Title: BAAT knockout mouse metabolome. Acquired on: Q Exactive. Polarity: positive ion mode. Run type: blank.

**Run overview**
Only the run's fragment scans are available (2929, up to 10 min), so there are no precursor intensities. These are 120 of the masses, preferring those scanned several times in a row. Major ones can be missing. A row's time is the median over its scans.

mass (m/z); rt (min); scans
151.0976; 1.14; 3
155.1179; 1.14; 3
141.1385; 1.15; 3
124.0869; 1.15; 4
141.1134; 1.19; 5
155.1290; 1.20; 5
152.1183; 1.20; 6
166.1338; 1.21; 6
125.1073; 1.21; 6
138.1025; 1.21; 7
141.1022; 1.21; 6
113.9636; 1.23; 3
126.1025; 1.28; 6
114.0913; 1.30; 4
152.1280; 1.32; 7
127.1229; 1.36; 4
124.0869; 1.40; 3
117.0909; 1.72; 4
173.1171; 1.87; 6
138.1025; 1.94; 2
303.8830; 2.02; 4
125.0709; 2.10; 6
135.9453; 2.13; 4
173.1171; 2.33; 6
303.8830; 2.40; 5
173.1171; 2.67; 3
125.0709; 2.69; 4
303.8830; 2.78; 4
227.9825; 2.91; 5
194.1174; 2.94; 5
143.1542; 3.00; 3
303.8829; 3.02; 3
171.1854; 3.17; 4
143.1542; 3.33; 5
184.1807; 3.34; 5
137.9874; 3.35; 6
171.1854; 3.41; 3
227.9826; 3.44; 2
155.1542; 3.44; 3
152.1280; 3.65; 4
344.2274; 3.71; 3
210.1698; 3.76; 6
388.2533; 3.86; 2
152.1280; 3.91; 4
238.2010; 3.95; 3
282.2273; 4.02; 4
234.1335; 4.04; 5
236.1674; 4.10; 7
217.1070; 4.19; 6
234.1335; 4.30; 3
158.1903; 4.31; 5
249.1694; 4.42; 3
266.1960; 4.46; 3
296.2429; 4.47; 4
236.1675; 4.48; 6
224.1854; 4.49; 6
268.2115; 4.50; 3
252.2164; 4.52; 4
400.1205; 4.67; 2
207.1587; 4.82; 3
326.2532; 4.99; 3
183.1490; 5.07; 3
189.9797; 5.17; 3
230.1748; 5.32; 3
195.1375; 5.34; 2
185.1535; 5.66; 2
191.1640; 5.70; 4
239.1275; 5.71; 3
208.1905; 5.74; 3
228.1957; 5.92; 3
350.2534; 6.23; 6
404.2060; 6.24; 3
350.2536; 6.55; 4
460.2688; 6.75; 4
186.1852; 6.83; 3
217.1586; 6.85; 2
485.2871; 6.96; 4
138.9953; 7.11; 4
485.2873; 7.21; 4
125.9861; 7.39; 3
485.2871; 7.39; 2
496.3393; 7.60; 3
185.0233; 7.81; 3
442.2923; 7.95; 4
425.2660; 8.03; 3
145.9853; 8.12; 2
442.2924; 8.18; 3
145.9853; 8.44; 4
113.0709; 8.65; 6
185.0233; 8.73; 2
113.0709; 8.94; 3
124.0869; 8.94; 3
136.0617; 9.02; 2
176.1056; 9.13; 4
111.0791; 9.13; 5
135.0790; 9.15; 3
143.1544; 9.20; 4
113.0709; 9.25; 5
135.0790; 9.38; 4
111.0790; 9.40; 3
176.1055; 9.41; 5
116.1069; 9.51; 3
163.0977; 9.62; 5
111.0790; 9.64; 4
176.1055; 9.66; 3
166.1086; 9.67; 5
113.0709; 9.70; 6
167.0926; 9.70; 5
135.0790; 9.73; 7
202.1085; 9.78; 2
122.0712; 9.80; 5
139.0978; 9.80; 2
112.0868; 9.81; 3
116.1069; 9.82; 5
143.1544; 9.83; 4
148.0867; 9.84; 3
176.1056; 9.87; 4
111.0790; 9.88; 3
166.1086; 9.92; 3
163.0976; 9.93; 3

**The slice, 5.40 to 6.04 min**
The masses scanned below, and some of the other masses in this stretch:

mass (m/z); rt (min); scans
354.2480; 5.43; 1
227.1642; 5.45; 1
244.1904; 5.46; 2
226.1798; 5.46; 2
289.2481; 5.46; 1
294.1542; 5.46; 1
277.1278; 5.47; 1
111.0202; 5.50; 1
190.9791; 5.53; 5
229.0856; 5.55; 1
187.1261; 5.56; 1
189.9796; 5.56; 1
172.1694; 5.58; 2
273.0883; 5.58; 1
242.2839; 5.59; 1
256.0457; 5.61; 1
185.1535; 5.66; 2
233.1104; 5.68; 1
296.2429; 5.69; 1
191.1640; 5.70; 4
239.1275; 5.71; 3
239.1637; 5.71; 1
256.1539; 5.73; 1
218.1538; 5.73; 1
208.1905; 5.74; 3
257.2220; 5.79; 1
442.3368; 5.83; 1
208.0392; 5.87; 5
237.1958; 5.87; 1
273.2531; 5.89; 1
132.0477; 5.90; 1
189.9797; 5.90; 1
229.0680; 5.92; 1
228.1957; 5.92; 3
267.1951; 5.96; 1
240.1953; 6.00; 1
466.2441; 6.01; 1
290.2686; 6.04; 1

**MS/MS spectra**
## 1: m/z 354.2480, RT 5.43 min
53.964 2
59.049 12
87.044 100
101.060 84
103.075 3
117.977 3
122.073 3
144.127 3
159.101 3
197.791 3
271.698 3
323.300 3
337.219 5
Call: C16H36NO7+; most likely C16H32O7 as [M+NH4]+. No structure assigned. (p = 0.98).
Fragment ions: 101.060: C5H9O2+; 87.044: C4H7O2+; 59.049: C3H7O+

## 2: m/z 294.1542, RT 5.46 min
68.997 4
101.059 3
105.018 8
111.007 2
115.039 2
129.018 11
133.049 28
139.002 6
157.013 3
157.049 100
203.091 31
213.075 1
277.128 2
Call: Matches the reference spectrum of Triethyl citrate. Formula C12H20O7, ion [M+NH4]+, structure CCOC(=O)CC(O)(CC(=O)OCC)C(=O)OCC. Compound class: Carboxylic acids and derivatives.
Fragment ions: 203.091: C9H15O5+; 157.049: C7H9O4+; 133.049: C5H9O4+; 129.018: C5H5O4+; 115.039: C5H7O3+; 111.007: C5H3O3+; 105.018: C3H5O4+; 68.997: C3HO2+

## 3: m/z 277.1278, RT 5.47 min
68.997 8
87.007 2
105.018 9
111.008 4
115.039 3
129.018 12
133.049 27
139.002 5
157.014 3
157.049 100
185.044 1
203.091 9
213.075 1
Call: Elutes with scan 2, and the two masses fit one molecule, C12H20O7, as [M+NH4]+ there and [M+H]+ here. C12H20O7, seen as [M+H]+. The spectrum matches Triethyl citrate, CCOC(=O)CC(O)(CC(=O)OCC)C(=O)OCC (MSI level 2). (Organic acids and derivatives > Carboxylic acids and derivatives).
Fragment ions: 213.075: C10H13O5+; 203.091: C9H15O5+; 157.049: C7H9O4+; 133.049: C5H9O4+; 129.018: C5H5O4+; 115.039: C5H7O3+; 111.008: C5H3O3+; 105.018: C3H5O4+; 87.007: C3H3O3+; 68.997: C3HO2+

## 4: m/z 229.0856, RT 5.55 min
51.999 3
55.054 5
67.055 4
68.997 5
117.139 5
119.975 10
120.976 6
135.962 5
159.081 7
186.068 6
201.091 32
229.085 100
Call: Ion formula probably C14H13O3+. (p = 0.90).
Fragment ions: 229.085: precursor; 201.091: C13H13O2+; 186.068: C12H10O2+•; 159.081: C11H11O+; 68.997: C3HO2+; 67.055: C5H7+; 55.054: C4H7+
Ranked candidates for C14H12O3 [M+H]+: 3-(4-methoxyphenoxy)benzaldehyde, COc1ccc(Oc2cccc(C=O)c2)cc1: 12%; 11-methyl-4,6-dihydropyrano[3,2-h][1]benzoxepin-9-one, Cc1c2c(cc3c1OC(=O)C=CC3)CC=CO2: 6%; 4,6,7-trimethylfuro[3,2-g]chromen-5-one, Cc1oc2cc3occc3c(C)c2c(=O)c1C: 4%; not listed: 78%

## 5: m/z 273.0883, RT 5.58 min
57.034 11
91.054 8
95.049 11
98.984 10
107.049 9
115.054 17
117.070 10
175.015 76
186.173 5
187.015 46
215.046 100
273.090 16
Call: Ion formula probably C12H18O5P+. (p = 0.78).
Fragment ions: 273.090: precursor; 215.046: C9H12O4P+; 187.015: C7H8O4P+; 175.015: C6H8O4P+; 117.070: C9H9+; 115.054: C9H7+; 107.049: C7H7O+; 98.984: H4O4P+; 95.049: C6H7O+; 91.054: C7H7+; 57.034: C3H5O+

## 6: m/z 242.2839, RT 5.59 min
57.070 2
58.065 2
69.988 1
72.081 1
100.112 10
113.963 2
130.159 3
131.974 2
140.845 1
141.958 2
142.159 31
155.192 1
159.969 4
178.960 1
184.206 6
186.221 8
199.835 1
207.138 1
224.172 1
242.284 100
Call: Best structure, with high confidence: Tetrabutylammonium, CCCC[N+](CCCC)(CCCC)CCCC (C16H36N, [M]+). (p = 0.92). Class: Organonitrogen compounds.
Fragment ions: 242.284: precursor; 186.221: C12H28N+; 184.206: C12H26N+; 142.159: C9H20N+; 130.159: C8H20N+; 100.112: C6H14N+; 58.065: C3H8N+; 57.070: C4H9+
Ranked candidates for C16H36N [M]+: Tetrabutylammonium, CCCC[N+](CCCC)(CCCC)CCCC: 92%; not listed: 8%

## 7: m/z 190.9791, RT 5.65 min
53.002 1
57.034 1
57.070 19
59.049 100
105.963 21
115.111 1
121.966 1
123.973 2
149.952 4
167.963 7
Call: Reads as inorganic or metal-containing ion. This scan alone may not settle the call. (p = 0.78)

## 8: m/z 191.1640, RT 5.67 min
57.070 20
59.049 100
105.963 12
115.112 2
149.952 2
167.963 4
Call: C10H23O3+; most likely C10H22O3 as [M+H]+. No structure assigned. (p = 0.99). Class: Organooxygen compounds.
Fragment ions: 59.049: C3H7O+; 57.070: C4H9+
Ranked candidates for C10H22O3 [M+H]+: 1-(1-butoxypropan-2-yloxy)propan-2-ol, CCCCOCC(C)OCC(C)O: 10%; 3-(3-butoxypropoxy)propan-1-ol, CCCCOCCCOCCCO (in silico): 10%; 2-(2-butoxypropoxy)propan-1-ol, CCCCOC(C)COC(C)CO: 3%; not listed: 77%

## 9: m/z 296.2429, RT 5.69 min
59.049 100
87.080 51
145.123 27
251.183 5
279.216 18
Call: Composition C14H34NO5+; not identified further. (p = 0.95).
Fragment ions: 279.216: C14H31O5+; 145.123: C8H17O2+; 87.080: C5H11O+; 59.049: C3H7O+

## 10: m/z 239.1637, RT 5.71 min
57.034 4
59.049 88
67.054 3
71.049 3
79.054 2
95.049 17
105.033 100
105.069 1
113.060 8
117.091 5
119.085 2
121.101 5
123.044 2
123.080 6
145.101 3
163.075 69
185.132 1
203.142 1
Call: Ion formula probably C14H23O3+. This scan alone may not settle the call. (p = 0.79).
Fragment ions: 123.080: C8H11O+; 121.101: C9H13+; 117.091: C6H13O2+; 113.060: C6H9O2+; 105.033: C7H5O+; 95.049: C6H7O+; 59.049: C3H7O+; 57.034: C3H5O+

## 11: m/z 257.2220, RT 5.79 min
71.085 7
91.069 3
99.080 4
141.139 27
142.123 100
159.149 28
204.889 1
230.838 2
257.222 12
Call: C14H29N2O2+; most likely C14H28N2O2 as [M+H]+. No structure assigned. (p = 0.97). Class: Fatty Acyls.
Fragment ions: 257.222: precursor; 159.149: C8H19N2O+; 142.123: C8H16NO+; 141.139: C8H17N2+; 71.085: C5H11+
Ranked candidates for C14H28N2O2 [M+H]+: N-[2-(hexanoylamino)ethyl]hexanamide, CCCCCC(=O)NCCNC(=O)CCCCC: 36%; 2-ethyl-N-[2-(2-ethylbutanoylamino)ethyl]butanamide, CCC(CC)C(=O)NCCNC(=O)C(CC)CC: 6%; not listed: 58%

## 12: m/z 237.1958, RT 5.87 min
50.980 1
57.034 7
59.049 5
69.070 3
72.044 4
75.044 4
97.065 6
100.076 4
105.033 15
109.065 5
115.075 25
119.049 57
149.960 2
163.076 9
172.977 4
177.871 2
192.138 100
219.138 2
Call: Ion formula probably C14H25N2O+. Another ion of the same compound would help confirm this. (p = 0.81).
Fragment ions: 192.138: C12H18NO+; 119.049: C8H7O+; 109.065: C7H9O+; 105.033: C7H5O+; 97.065: C6H9O+; 72.044: C3H6NO+; 59.049: C3H7O+; 57.034: C3H5O+

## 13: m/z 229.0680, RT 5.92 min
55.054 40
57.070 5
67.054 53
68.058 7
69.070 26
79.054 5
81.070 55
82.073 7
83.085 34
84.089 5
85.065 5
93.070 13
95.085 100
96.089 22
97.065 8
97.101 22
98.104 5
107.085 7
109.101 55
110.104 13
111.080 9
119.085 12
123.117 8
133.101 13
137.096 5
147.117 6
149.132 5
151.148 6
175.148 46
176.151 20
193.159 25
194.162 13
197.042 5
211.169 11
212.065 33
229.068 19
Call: Ion formula probably C14H13OS+. This spectrum alone may not be enough to confirm it.

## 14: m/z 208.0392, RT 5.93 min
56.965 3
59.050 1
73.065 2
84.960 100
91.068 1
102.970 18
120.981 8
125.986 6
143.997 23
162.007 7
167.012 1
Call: Likely calcium adduct ion: CaC7H10N3O2+. (p = 0.80)

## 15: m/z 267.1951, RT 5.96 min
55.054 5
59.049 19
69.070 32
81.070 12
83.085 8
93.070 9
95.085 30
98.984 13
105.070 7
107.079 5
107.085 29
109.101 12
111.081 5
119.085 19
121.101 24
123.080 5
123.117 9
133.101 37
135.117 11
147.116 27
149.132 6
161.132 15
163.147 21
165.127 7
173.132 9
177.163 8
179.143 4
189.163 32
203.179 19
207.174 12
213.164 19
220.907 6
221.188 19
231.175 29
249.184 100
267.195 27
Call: C16H27O3+; most likely C16H26O3 as [M+H]+. No structure assigned. (p = 0.94).
Fragment ions: 267.195: precursor; 249.184: C16H25O2+; 231.175: C16H23O+; 213.164: C16H21+; 207.174: C14H23O+; 203.179: C15H23+; 189.163: C14H21+; 179.143: C12H19O+; 177.163: C13H21+; 173.132: C13H17+; 165.127: C11H17O+; 163.147: C12H19+; 161.132: C12H17+; 149.132: C11H17+; 147.116: C11H15+; 135.117: C10H15+; 133.101: C10H13+; 123.117: C9H15+; 123.080: C8H11O+; 121.101: C9H13+; 119.085: C9H11+; 111.081: C7H11O+; 109.101: C8H13+; 107.085: C8H11+; 105.070: C8H9+; 95.085: C7H11+; 93.070: C7H9+; 83.085: C6H11+; 81.070: C6H9+; 69.070: C5H9+; 59.049: C3H7O+; 55.054: C4H7+

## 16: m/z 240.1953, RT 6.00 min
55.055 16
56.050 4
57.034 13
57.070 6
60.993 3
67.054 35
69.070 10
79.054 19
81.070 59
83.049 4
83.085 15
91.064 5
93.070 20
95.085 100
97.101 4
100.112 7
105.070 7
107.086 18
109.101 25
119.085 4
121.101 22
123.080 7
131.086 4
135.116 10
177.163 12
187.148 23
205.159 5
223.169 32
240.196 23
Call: Composition C14H26NO2+; not identified further. (p = 0.99).
Fragment ions: 240.196: precursor; 223.169: C14H23O2+; 205.159: C14H21O+; 187.148: C14H19+; 177.163: C13H21+; 135.116: C10H15+; 131.086: C10H11+; 123.080: C8H11O+; 121.101: C9H13+; 119.085: C9H11+; 109.101: C8H13+; 107.086: C8H11+; 105.070: C8H9+; 95.085: C7H11+; 93.070: C7H9+; 83.085: C6H11+; 81.070: C6H9+; 79.054: C6H7+; 69.070: C5H9+; 67.054: C5H7+; 57.070: C4H9+; 57.034: C3H5O+; 55.055: C4H7+

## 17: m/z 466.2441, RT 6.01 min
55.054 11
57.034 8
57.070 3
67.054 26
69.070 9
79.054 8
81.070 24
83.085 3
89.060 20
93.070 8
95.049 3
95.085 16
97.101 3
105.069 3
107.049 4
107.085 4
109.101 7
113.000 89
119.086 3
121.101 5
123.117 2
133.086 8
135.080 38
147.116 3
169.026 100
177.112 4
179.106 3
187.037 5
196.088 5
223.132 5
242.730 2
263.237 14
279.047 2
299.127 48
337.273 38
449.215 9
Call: Ion formula probably C24H36NO8+. This spectrum alone may not be enough to confirm it. Much of the strong signal is not assigned to this ion.

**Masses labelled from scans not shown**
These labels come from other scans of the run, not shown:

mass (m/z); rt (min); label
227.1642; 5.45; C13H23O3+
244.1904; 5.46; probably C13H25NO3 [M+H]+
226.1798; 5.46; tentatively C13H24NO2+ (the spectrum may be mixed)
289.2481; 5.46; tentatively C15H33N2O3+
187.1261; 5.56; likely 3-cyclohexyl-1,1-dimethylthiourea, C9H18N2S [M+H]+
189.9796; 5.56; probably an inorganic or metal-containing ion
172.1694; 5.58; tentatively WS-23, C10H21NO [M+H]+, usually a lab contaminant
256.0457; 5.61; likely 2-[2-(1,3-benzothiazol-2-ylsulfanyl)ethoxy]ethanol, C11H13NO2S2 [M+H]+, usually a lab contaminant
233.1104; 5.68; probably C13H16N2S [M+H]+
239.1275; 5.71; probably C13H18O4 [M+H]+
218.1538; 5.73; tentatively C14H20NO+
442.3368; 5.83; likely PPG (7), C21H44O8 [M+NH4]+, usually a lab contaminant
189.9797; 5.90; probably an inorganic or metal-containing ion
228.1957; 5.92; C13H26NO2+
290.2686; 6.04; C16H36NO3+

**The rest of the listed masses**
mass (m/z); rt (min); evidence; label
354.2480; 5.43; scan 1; probably C16H32O7 [M+NH4]+
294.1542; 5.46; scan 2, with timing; probably [M+NH4]+ of the molecule that gives 277.1278 (putatively Triethyl citrate), usually a lab contaminant
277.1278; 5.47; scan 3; putatively Triethyl citrate, C12H20O7 [M+H]+, usually a lab contaminant
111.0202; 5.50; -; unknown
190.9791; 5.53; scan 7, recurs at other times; probably an inorganic or metal-containing ion (perhaps background, or a peak's tail)
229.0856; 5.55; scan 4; tentatively C14H13O3+
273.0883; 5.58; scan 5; tentatively C12H18O5P+
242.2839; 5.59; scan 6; Tetrabutylammonium, C16H36N [M]+, usually a lab contaminant
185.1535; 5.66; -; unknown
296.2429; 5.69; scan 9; C14H34NO5+
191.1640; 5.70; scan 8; probably C10H22O3 [M+H]+
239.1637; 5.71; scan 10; tentatively C14H23O3+
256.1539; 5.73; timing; probably [M+NH4]+ of the molecule that gives 239.1275 (C13H18O4)
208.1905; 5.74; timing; probably [M+NH4]+ of the molecule that gives 191.1640 (C10H22O3)
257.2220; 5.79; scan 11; probably C14H28N2O2 [M+H]+
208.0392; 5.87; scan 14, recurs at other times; probably a calcium adduct ion (perhaps background, or a peak's tail)
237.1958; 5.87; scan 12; tentatively C14H25N2O+
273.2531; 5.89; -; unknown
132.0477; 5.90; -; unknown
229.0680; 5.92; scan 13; tentatively C14H13OS+
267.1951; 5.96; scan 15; probably C16H26O3 [M+H]+
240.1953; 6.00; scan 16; C14H26NO2+
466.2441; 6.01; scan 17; tentatively C24H36NO8+ (the spectrum may be mixed)

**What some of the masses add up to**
- At 5.47 min, 2 masses probably come from one molecule, putatively Triethyl citrate (C12H20O7), usually a lab contaminant: 277.1278 [M+H]+ and 294.1542 [M+NH4]+.
- At 5.70 min, 2 masses probably come from one molecule, C10H22O3: 191.1640 [M+H]+ and 208.1905 [M+NH4]+.
- At 5.71 min, 2 masses probably come from one molecule, C13H18O4: 239.1275 [M+H]+ and 256.1539 [M+NH4]+.